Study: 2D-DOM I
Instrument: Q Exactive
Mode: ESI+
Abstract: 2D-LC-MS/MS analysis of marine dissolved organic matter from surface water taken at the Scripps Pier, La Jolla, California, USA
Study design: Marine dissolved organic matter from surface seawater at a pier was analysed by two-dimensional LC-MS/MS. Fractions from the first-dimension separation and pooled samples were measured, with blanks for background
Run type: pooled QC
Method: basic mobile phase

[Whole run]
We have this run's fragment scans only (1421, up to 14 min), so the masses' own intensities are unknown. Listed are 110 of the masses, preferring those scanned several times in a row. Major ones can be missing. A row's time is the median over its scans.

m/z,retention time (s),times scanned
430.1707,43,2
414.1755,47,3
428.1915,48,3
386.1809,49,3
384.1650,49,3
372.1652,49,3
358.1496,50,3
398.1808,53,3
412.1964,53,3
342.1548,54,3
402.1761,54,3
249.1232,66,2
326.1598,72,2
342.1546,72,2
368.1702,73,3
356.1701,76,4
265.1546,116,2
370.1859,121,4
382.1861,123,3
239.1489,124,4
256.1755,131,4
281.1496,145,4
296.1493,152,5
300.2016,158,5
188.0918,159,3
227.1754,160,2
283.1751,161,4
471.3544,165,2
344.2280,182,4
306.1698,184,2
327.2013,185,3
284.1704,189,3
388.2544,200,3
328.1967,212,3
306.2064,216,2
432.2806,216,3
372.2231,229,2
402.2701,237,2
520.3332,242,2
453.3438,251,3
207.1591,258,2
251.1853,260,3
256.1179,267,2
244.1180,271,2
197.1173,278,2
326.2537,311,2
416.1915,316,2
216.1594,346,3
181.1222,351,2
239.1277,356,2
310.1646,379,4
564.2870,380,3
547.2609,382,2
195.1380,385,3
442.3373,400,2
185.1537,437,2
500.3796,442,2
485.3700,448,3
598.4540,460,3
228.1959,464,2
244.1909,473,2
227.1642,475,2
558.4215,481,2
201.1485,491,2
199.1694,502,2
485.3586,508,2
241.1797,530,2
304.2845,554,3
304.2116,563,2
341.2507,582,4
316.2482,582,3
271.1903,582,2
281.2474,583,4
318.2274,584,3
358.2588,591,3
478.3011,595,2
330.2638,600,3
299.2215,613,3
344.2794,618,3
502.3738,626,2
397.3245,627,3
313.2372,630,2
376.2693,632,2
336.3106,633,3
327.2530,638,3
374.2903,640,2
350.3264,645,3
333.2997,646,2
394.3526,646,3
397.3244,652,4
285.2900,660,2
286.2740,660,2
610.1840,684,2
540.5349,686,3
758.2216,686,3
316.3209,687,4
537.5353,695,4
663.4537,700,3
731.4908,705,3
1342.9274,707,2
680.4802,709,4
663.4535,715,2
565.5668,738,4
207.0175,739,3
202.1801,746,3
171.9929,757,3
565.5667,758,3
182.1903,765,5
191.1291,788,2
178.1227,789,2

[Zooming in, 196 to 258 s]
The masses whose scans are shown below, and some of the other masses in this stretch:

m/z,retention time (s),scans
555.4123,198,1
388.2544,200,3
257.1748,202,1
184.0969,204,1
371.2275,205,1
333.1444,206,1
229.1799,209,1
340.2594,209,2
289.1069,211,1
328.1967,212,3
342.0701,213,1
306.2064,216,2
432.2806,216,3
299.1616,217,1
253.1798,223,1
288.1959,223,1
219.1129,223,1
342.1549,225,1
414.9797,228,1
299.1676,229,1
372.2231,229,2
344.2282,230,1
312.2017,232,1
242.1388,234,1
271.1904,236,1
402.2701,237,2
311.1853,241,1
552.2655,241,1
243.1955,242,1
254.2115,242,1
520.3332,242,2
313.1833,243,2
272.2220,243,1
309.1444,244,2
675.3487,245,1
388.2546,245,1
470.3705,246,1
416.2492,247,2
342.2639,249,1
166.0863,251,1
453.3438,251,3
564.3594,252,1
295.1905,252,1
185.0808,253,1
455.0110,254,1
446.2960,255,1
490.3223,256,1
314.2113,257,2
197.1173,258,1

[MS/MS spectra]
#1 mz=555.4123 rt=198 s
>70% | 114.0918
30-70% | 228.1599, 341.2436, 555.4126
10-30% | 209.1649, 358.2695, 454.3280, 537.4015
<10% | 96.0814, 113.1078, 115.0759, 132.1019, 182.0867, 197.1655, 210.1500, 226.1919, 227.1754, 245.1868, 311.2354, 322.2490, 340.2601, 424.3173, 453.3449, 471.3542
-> C29H55N4O6+; most likely C29H54N4O6 as [M+H]+. No structure assigned.
Peaks:
  555.4126: C29H55N4O6+ precursor
  537.4015: C29H53N4O5+ (loss of H2O)
  471.3542: C24H47N4O5+ (loss of C5H8O)
  454.3280: C24H44N3O5+ (loss of C5H11NO)
  453.3449: C24H45N4O4+ (loss of C5H10O2)
  424.3173: C23H42N3O4+ (loss of C6H13NO2)
  341.2436: C18H33N2O4+
  340.2601: C18H34N3O3+
  322.2490: C18H32N3O2+
  245.1868: C12H25N2O3+
  228.1599: C12H22NO3+
  227.1754: C12H23N2O2+
  226.1919: C12H24N3O+
  209.1649: C12H21N2O+
  132.1019: C6H14NO2+
  114.0918: C6H12NO+
  113.1078: C6H13N2+
  96.0814: C6H10N+
Chance of each structure for C29H54N4O6 [M+H]+:
  0.16 CCCCC(=O)NCCCCCC(=O)NCCCCCC(=O)NCCCCCC(=O)NCCCCCC(=O)O (in silico)
  0.84 none of these

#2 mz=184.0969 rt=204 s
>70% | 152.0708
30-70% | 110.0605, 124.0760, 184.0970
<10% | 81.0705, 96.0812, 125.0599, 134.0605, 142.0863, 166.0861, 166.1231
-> C9H14NO3+; most likely C9H13NO3 as [M+H]+. No structure assigned.
Peaks:
  184.0970: C9H14NO3+ precursor
  152.0708: C8H10NO2+ (loss of CH4O)
  142.0863: C7H12NO2+ (loss of C2H2O)
  124.0760: C7H10NO+ (loss of C2H4O2)
  110.0605: C6H8NO+ (loss of C3H6O2)

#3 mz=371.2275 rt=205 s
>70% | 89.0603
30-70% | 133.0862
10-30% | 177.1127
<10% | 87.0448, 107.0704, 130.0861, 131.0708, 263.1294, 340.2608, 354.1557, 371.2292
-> Composition C16H35O9+; not identified further. Likely class: Organooxygen compounds.
Peaks:
  371.2292: C16H35O9+ precursor
  177.1127: C8H17O4+ (loss of C8H18O5)
  133.0862: C6H13O3+
  89.0603: C4H9O2+
  87.0448: C4H7O2+

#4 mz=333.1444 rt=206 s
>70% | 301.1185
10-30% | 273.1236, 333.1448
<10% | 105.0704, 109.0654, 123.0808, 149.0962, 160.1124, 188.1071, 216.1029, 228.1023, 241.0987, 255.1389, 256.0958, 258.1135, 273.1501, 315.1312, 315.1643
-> C17H21N2O5+; most likely C17H20N2O5 as [M+H]+. No structure assigned.
Peaks:
  333.1448: C17H21N2O5+ precursor
  301.1185: C16H17N2O4+ (loss of CH4O)
  273.1236: C15H17N2O3+ (loss of C2H4O2)
  258.1135: C15H16NO3+ (loss of C2H5NO2)
  228.1023: C14H14NO2+ (loss of C3H7NO3)
  216.1029: C13H14NO2+ (loss of C4H7NO3)
  188.1071: C12H14NO+ (loss of C5H7NO4)

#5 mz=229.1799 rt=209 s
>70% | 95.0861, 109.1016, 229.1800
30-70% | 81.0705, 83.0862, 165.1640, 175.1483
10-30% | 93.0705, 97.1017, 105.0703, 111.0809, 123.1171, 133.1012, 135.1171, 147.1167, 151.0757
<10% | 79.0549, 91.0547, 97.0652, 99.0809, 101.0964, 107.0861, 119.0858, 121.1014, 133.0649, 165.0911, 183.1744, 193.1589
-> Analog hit: Brassylic acid | O=C(O)CCCCCCCCCCCC(=O)O | [M+H-H2O]+ | delta +2.0157 | +H2. Ion formula C13H25O3+. Probably two more hydrogens (a reduced form); the site is not known. The scaffold is a hypothesis.
Peaks:
  229.1800: C13H25O3+ precursor
  193.1589: C13H21O+ (loss of 2 H2O)
  183.1744: C12H23O+ (loss of CH2O2)
  175.1483: C13H19+ (loss of 3 H2O)
  165.1640: C12H21+ (loss of CH2O2 + H2O)
  147.1167: C11H15+
  135.1171: C10H15+
  133.1012: C10H13+
  123.1171: C9H15+ (loss of C4H10O3)
  121.1014: C9H13+
  119.0858: C9H11+
  111.0809: C7H11O+ (loss of C6H14O2)
  109.1016: C8H13+ (loss of C5H12O3)
  107.0861: C8H11+
  105.0703: C8H9+
  101.0964: C6H13O+ (loss of C7H12O2)
  99.0809: C6H11O+ (loss of C7H14O2)
  97.1017: C7H13+ (loss of C6H12O3)
  97.0652: C6H9O+ (loss of C7H16O2)
  95.0861: C7H11+ (loss of C6H14O3)
  93.0705: C7H9+
  91.0547: C7H7+
  83.0862: C6H11+ (loss of C7H14O3)
  81.0705: C6H9+ (loss of C7H16O3)
  79.0549: C6H7+

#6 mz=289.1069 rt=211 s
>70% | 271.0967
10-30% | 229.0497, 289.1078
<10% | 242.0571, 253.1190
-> Level 4: C16H16O5 | [M+H]+.
Peaks:
  289.1078: C16H17O5+ precursor
  271.0967: C16H15O4+ (loss of H2O)
  229.0497: C13H9O4+ (loss of C3H8O)

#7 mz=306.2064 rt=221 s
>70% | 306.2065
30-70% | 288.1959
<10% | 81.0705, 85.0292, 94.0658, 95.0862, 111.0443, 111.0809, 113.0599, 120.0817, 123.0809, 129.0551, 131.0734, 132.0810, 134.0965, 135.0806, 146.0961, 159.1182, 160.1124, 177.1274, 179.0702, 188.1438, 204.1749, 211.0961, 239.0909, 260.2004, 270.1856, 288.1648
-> C18H28NO3+; most likely C18H27NO3 as [M+H]+. No structure assigned.
Peaks:
  306.2065: C18H28NO3+ precursor
  288.1959: C18H26NO2+ (loss of H2O)
  270.1856: C18H24NO+ (loss of 2 H2O)
  204.1749: C14H22N+ (loss of C4H6O3)
  188.1438: C13H18N+ (loss of C5H10O3)
  179.0702: C10H11O3+ (loss of C8H17N)
  146.0961: C10H12N+ (loss of C8H16O3)
  134.0965: C9H12N+ (loss of C9H16O3)
  132.0810: C9H10N+ (loss of C9H18O3)
  111.0443: C6H7O2+ (loss of C12H21NO)
  95.0862: C7H11+
  94.0658: C6H8N+
  81.0705: C6H9+

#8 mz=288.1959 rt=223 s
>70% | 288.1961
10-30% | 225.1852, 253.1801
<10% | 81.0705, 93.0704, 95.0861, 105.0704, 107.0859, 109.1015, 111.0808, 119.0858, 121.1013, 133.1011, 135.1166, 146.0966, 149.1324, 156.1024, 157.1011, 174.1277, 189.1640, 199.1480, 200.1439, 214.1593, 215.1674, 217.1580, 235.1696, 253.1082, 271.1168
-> Composition C18H26NO2+; not identified further. Another ion of the same compound would help confirm this.

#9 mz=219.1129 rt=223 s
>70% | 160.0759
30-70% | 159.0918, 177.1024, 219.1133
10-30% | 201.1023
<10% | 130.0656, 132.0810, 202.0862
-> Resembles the [M+H]+ spectrum of C5:0 Serotonin (CCCCC(=O)NCCc1c[nH]c2ccc(O)cc12, m/z 261.1598); the precursor differs by -C3H6. Likely C12H14N2O2, observed as [M+H]+. The scaffold is a hypothesis.
Peaks:
  219.1133: C12H15N2O2+ precursor
  202.0862: C12H12NO2+ (loss of NH3)
  201.1023: C12H13N2O+ (loss of H2O)
  177.1024: C10H13N2O+ (loss of C2H2O)
  160.0759: C10H10NO+ (loss of C2H5NO)
  159.0918: C10H11N2+ (loss of C2H4O2)
  132.0810: C9H10N+ (loss of C3H5NO2)

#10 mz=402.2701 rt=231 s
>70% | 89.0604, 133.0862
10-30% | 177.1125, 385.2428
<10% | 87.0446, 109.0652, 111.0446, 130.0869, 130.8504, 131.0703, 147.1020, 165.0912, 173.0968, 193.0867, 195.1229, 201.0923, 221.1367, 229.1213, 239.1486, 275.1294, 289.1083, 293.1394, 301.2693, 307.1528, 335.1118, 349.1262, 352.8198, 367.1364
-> C17H40NO9+; most likely C17H36O9 as [M+NH4]+. No structure assigned. Likely class: Organooxygen compounds.
Peaks:
  195.1229: C8H19O5+
  177.1125: C8H17O4+
  133.0862: C6H13O3+
  131.0703: C6H11O3+
  89.0604: C4H9O2+
  87.0446: C4H7O2+

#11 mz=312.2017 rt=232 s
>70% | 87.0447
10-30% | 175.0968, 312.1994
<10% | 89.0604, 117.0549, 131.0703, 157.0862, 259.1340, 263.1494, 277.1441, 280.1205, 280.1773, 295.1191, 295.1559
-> C13H30NO7+; most likely C13H26O7 as [M+NH4]+. No structure assigned. Likely class: Organooxygen compounds.
Peaks:
  312.1994: C13H30NO7+ precursor
  263.1494: C12H23O6+
  131.0703: C6H11O3+
  89.0604: C4H9O2+
  87.0447: C4H7O2+
Chance of each structure for C13H26O7 [M+NH4]+:
  0.18 COCCOCCOCCOCCOCCOC(C)=O
  0.07 2-methoxy-1,4,7,10,13,16-hexaoxacyclooctadecane, COC1COCCOCCOCCOCCOCCO1
  0.03 COCCOCCOCCOCCOCCOCC=O
  0.72 none of these

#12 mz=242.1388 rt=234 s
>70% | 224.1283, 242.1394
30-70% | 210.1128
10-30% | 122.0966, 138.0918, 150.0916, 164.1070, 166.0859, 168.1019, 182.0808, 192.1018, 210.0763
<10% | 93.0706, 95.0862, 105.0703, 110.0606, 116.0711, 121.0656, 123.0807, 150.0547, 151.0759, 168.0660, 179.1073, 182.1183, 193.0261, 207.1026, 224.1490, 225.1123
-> C12H20NO4+; most likely C12H19NO4 as [M+H]+. No structure assigned.
Peaks:
  242.1394: C12H20NO4+ precursor
  225.1123: C12H17O4+ (loss of NH3)
  224.1283: C12H18NO3+ (loss of H2O)
  210.1128: C11H16NO3+ (loss of CH4O)
  207.1026: C12H15O3+ (loss of H2O + NH3)
  192.1018: C11H14NO2+
  182.1183: C10H16NO2+ (loss of C2H4O2)
  182.0808: C9H12NO3+ (loss of C3H8O)
  179.1073: C11H15O2+ (loss of CH5NO2)
  168.1019: C9H14NO2+ (loss of C3H6O2)
  168.0660: C8H10NO3+ (loss of C4H10O)
  166.0859: C9H12NO2+ (loss of C3H8O2)
  164.1070: C10H14NO+ (loss of C2H6O3)
  151.0759: C9H11O2+ (loss of C3H9NO2)
  150.0916: C9H12NO+ (loss of C3H8O3)
  138.0918: C8H12NO+ (loss of C4H8O3)
  123.0807: C8H11O+ (loss of C4H9NO3)
  122.0966: C8H12N+ (loss of C4H8O4)
  121.0656: C8H9O+ (loss of C4H11NO3)
  116.0711: C5H10NO2+ (loss of C7H10O2)
  110.0606: C6H8NO+ (loss of C6H12O3)
  105.0703: C8H9+ (loss of C4H11NO4)
  95.0862: C7H11+ (loss of C5H9NO4)
  93.0706: C7H9+ (loss of C5H11NO4)

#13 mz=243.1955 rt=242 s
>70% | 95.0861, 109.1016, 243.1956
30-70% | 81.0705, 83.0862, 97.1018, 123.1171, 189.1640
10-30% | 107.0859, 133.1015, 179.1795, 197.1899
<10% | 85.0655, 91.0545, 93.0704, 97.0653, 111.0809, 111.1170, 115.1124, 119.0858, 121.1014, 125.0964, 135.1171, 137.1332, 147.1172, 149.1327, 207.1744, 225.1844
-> Level 3: related to the [M+H-H2O]+ ion of Brassylic acid, O=C(O)CCCCCCCCCCCC(=O)O, with +CH4 (+16.0313 Da). That gives C14H27O3+. Treat the relationship as a lead only.
Peaks:
  243.1956: C14H27O3+ precursor
  207.1744: C14H23O+ (loss of 2 H2O)
  197.1899: C13H25O+ (loss of CH2O2)
  189.1640: C14H21+ (loss of 3 H2O)
  179.1795: C13H23+ (loss of CH2O2 + H2O)
  149.1327: C11H17+
  147.1172: C11H15+
  137.1332: C10H17+ (loss of C4H10O3)
  133.1015: C10H13+
  125.0964: C8H13O+ (loss of C6H14O2)
  123.1171: C9H15+ (loss of C5H12O3)
  121.1014: C9H13+
  119.0858: C9H11+
  115.1124: C7H15O+ (loss of C7H12O2)
  111.1170: C8H15+ (loss of C6H12O3)
  111.0809: C7H11O+ (loss of C7H16O2)
  109.1016: C8H13+ (loss of C6H14O3)
  107.0859: C8H11+
  97.1018: C7H13+ (loss of C7H14O3)
  97.0653: C6H9O+ (loss of C8H18O2)
  95.0861: C7H11+ (loss of C7H16O3)
  93.0704: C7H9+
  91.0545: C7H7+
  85.0655: C5H9O+ (loss of C9H18O2)
  83.0862: C6H11+ (loss of C8H16O3)
  81.0705: C6H9+ (loss of C8H18O3)

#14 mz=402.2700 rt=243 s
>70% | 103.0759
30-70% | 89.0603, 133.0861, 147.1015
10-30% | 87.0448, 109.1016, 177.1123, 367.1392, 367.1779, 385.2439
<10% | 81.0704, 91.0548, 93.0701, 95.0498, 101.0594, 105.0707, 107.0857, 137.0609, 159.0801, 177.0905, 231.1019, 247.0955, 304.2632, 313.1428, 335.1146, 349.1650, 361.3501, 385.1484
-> [M+NH4]+ of C17H36O9; a weak lead is COCCOCCOCCOCCOCCOCCOCCOCCO or something close to it.
Peaks:
  385.2439: C17H37O9+ (loss of NH3)
  177.1123: C8H17O4+
  159.0801: C11H11O+
  147.1015: C7H15O3+
  137.0609: C8H9O2+
  133.0861: C6H13O3+
  109.1016: C8H13+
  107.0857: C8H11+
  105.0707: C8H9+
  103.0759: C5H11O2+
  101.0594: C5H9O2+
  95.0498: C6H7O+
  93.0701: C7H9+
  91.0548: C7H7+
  89.0603: C4H9O2+
  87.0448: C4H7O2+
  81.0704: C6H9+
Chance of each structure for C17H36O9 [M+NH4]+:
  0.36 COCCOCCOCCOCCOCCOCCOCCOCCO
  0.64 none of these

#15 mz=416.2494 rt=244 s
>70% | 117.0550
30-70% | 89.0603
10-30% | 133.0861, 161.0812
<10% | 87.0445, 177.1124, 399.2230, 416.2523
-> [M+NH4]+ of C17H34O10; a weak lead is COC(=O)COCCOCCOCCOCCOCCOCCOCCO or something close to it.
Peaks:
  416.2523: C17H38NO10+ precursor
  399.2230: C17H35O10+ (loss of NH3)
  177.1124: C8H17O4+
  161.0812: C7H13O4+
  133.0861: C6H13O3+
  117.0550: C5H9O3+
  89.0603: C4H9O2+
Chance of each structure for C17H34O10 [M+NH4]+:
  0.38 COC(=O)COCCOCCOCCOCCOCCOCCOCCO
  0.62 none of these

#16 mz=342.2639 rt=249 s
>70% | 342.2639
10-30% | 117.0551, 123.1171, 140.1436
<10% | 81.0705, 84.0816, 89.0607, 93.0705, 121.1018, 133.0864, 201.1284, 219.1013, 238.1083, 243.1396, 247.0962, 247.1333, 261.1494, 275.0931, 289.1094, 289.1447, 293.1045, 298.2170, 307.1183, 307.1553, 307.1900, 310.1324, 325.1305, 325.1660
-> Tentative composition C19H36NO4+.
Peaks:
  342.2639: C19H36NO4+ precursor
  140.1436: C9H18N+
  123.1171: C9H15+
  121.1018: C9H13+
  117.0551: C5H9O3+
  93.0705: C7H9+
  84.0816: C5H10N+
  81.0705: C6H9+

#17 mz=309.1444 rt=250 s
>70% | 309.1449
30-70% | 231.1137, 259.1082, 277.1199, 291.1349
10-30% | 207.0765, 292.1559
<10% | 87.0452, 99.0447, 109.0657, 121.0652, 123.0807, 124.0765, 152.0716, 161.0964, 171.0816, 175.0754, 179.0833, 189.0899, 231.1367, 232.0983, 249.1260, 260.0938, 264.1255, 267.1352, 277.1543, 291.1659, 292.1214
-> Tentative composition C15H21N2O5+. The call may need more than this one scan.
Peaks:
  309.1449: C15H21N2O5+ precursor
  291.1349: C15H19N2O4+ (loss of H2O)
  277.1199: C14H17N2O4+ (loss of CH4O)
  267.1352: C13H19N2O4+ (loss of C2H2O)
  259.1082: C14H15N2O3+
  232.0983: C13H14NO3+ (loss of C2H7NO2)
  231.1137: C13H15N2O2+ (loss of C2H6O3)
  207.0765: C10H11N2O3+ (loss of C5H10O2)
  175.0754: C11H11O2+ (loss of C4H10N2O3)
  171.0816: C12H11O+ (loss of C3H10N2O4)
  161.0964: C11H13O+ (loss of C4H8N2O4)
  152.0716: C8H10NO2+ (loss of C7H11NO3)
  124.0765: C7H10NO+ (loss of C8H11NO4)
  123.0807: C8H11O+ (loss of C7H10N2O4)
  121.0652: C8H9O+ (loss of C7H12N2O4)
  109.0657: C7H9O+
  99.0447: C5H7O2+
  87.0452: C4H7O2+

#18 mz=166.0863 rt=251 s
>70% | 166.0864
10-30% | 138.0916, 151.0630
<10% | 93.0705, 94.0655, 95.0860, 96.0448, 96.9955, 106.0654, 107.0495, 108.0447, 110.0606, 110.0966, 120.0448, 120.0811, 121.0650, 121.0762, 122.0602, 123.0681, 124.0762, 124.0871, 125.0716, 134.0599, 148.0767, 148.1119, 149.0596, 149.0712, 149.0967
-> Composition C9H12NO2+; not identified further.
Peaks:
  166.0864: C9H12NO2+ precursor
  151.0630: C8H9NO2+•
  149.0596: C9H9O2+ (loss of NH3)
  148.0767: C9H10NO+ (loss of H2O)
  138.0916: C8H12NO+ (loss of CO)
  134.0599: C8H8NO+ (loss of CH4O)
  124.0762: C7H10NO+ (loss of C2H2O)
  123.0681: C7H9NO+•
  122.0602: C7H8NO+ (loss of C2H4O)
  121.0650: C8H9O+ (loss of CH3NO)
  120.0811: C8H10N+ (loss of CH2O2)
  120.0448: C7H6NO+ (loss of C2H6O)
  110.0966: C7H12N+ (loss of C2O2)
  110.0606: C6H8NO+ (loss of C3H4O)
  108.0447: C6H6NO+ (loss of C3H6O)
  107.0495: C7H7O+ (loss of C2H5NO)
  106.0654: C7H8N+ (loss of C2H4O2)
  96.0448: C5H6NO+ (loss of C4H6O)
  95.0860: C7H11+ (loss of C2HNO2)
  94.0655: C6H8N+ (loss of C3H4O2)
  93.0705: C7H9+ (loss of C2H3NO2)

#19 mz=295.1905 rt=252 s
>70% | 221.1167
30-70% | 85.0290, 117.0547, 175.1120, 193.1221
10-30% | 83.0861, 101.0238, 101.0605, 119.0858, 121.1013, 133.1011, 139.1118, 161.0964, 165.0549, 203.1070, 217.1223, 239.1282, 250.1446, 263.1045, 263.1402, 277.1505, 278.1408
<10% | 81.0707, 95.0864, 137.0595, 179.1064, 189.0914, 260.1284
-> C17H27O4+; most likely C17H26O4 as [M+H]+. No structure assigned.
Peaks:
  239.1282: C13H19O4+ (loss of C4H8)
  217.1223: C14H17O2+
  193.1221: C12H17O2+ (loss of C5H10O2)
  179.1064: C11H15O2+ (loss of C6H12O2)
  175.1120: C12H15O+ (loss of C5H12O3)
  165.0549: C9H9O3+ (loss of C8H18O)
  161.0964: C11H13O+ (loss of C6H14O3)
  139.1118: C9H15O+ (loss of C8H12O3)
  137.0595: C8H9O2+ (loss of C9H18O2)
  133.1011: C10H13+ (loss of C7H14O4)
  121.1013: C9H13+ (loss of C8H14O4)
  119.0858: C9H11+ (loss of C8H16O4)
  117.0547: C5H9O3+ (loss of C12H18O)
  101.0605: C5H9O2+ (loss of C12H18O2)
  101.0238: C4H5O3+ (loss of C13H22O)
  95.0864: C7H11+
  85.0290: C4H5O2+
  83.0861: C6H11+
  81.0707: C6H9+

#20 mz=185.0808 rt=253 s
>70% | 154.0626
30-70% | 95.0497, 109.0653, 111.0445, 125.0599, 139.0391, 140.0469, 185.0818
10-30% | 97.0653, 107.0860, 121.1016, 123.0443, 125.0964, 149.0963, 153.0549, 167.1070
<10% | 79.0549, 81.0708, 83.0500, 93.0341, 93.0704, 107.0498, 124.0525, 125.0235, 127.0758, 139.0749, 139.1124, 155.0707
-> C9H13O4+; most likely C9H12O4 as [M+H]+. No structure assigned.
Peaks:
  185.0818: C9H13O4+ precursor
  155.0707: C8H11O3+ (loss of CH2O)
  154.0626: C8H10O3+•
  153.0549: C8H9O3+ (loss of CH4O)
  140.0469: C7H8O3+•
  139.0749: C8H11O2+ (loss of CH2O2)
  139.0391: C7H7O3+ (loss of C2H6O)
  127.0758: C7H11O2+ (loss of C2H2O2)
  125.0599: C7H9O2+ (loss of C2H4O2)
  125.0235: C6H5O3+ (loss of C3H8O)
  123.0443: C7H7O2+ (loss of C2H6O2)
  111.0445: C6H7O2+ (loss of C3H6O2)
  109.0653: C7H9O+ (loss of C2H4O3)
  107.0860: C8H11+ (loss of CH2O4)
  107.0498: C7H7O+ (loss of C2H6O3)
  97.0653: C6H9O+ (loss of C3H4O3)
  95.0497: C6H7O+ (loss of C3H6O3)
  93.0704: C7H9+ (loss of C2H4O4)
  93.0341: C6H5O+ (loss of C3H8O3)
  83.0500: C5H7O+ (loss of C4H6O3)
  81.0708: C6H9+ (loss of C3H4O4)
  79.0549: C6H7+ (loss of C3H6O4)
Chance of each structure for C9H12O4 [M+H]+:
  0.16 3,4,5-Trimethoxyphenol, COc1cc(O)cc(OC)c1OC
  0.04 (2,6-dimethoxyphenoxy)methanol, COc1cccc(OC)c1OCO
  0.80 none of these

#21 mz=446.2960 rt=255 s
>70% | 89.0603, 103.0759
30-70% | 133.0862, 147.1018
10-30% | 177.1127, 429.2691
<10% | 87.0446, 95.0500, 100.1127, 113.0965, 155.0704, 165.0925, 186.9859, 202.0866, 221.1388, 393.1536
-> C19H44NO10+; most likely C19H40O10 as [M+NH4]+. No structure assigned.
Peaks:
  429.2691: C19H41O10+ (loss of NH3)
  221.1388: C10H21O5+
  177.1127: C8H17O4+
  147.1018: C7H15O3+
  133.0862: C6H13O3+
  103.0759: C5H11O2+
  89.0603: C4H9O2+
  87.0446: C4H7O2+
Chance of each structure for C19H40O10 [M+NH4]+:
  0.50 nonaethylene glycol monomethyl ether, COCCOCCOCCOCCOCCOCCOCCOCCOCCO
  0.50 none of these

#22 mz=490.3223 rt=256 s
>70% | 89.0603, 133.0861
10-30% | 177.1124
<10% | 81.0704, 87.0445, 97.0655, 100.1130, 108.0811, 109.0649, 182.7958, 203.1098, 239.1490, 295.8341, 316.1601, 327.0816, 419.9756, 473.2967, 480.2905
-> C21H48NO11+; most likely C21H44O11 as [M+NH4]+. No structure assigned. Likely class: Organooxygen compounds.
Peaks:
  473.2967: C21H45O11+ (loss of NH3)
  316.1601: C11H26NO9+ (loss of C10H22O2)
  239.1490: C10H23O6+
  177.1124: C8H17O4+
  133.0861: C6H13O3+
  89.0603: C4H9O2+
  87.0445: C4H7O2+
  81.0704: C6H9+

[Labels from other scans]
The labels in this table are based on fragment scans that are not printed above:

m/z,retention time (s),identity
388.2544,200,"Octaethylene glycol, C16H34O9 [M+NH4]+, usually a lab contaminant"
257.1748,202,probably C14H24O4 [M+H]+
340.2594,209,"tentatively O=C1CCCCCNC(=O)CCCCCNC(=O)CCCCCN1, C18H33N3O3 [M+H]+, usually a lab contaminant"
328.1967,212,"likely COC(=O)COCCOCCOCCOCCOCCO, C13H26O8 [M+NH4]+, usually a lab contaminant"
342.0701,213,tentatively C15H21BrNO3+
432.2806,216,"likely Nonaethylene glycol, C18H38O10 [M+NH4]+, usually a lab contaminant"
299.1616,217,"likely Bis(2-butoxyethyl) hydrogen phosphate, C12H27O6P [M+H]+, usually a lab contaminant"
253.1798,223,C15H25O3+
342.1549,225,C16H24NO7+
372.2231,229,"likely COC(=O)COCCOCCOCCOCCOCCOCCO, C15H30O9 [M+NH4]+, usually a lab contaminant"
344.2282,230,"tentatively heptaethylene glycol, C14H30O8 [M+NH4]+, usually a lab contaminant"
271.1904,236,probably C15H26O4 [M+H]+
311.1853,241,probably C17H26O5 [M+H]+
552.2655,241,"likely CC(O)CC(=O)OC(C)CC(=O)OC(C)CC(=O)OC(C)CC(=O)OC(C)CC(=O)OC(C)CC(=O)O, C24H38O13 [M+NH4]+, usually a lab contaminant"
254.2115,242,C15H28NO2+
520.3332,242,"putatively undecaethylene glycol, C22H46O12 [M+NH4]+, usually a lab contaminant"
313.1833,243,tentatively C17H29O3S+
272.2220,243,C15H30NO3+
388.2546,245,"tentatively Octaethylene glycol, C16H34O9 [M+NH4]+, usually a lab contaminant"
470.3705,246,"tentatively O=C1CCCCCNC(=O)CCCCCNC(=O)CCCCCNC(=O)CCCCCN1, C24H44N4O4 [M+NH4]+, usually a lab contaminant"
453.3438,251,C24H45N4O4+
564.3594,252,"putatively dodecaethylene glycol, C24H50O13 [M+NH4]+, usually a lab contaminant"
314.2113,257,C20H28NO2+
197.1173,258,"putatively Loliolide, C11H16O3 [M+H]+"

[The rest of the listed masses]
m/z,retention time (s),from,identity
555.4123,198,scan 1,probably C29H54N4O6 [M+H]+
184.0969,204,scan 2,probably C9H13NO3 [M+H]+
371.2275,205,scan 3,C16H35O9+
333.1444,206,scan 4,probably C17H20N2O5 [M+H]+
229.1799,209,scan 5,C13H25O3+
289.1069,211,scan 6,probably C16H16O5 [M+H]+
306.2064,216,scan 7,probably C18H27NO3 [M+H]+
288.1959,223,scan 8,probably C18H26NO2+
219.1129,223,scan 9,probably C12H14N2O2 [M+H]+
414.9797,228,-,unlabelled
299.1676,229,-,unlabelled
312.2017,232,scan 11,probably C13H26O7 [M+NH4]+
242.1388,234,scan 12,probably C12H19NO4 [M+H]+
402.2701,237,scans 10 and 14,"tentatively COCCOCCOCCOCCOCCOCCOCCOCCO or an isomer, C17H36O9 [M+NH4]+, usually a lab contaminant"
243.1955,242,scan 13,C14H27O3+
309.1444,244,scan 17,tentatively C15H21N2O5+
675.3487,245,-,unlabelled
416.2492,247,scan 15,"tentatively COC(=O)COCCOCCOCCOCCOCCOCCOCCO or an isomer, C17H34O10 [M+NH4]+, usually a lab contaminant"
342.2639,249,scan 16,tentatively C19H36NO4+
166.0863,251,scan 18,C9H12NO2+
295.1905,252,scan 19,probably C17H26O4 [M+H]+
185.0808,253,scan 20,probably C9H12O4 [M+H]+
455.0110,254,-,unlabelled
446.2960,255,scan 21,probably C19H40O10 [M+NH4]+
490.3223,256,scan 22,probably C21H44O11 [M+NH4]+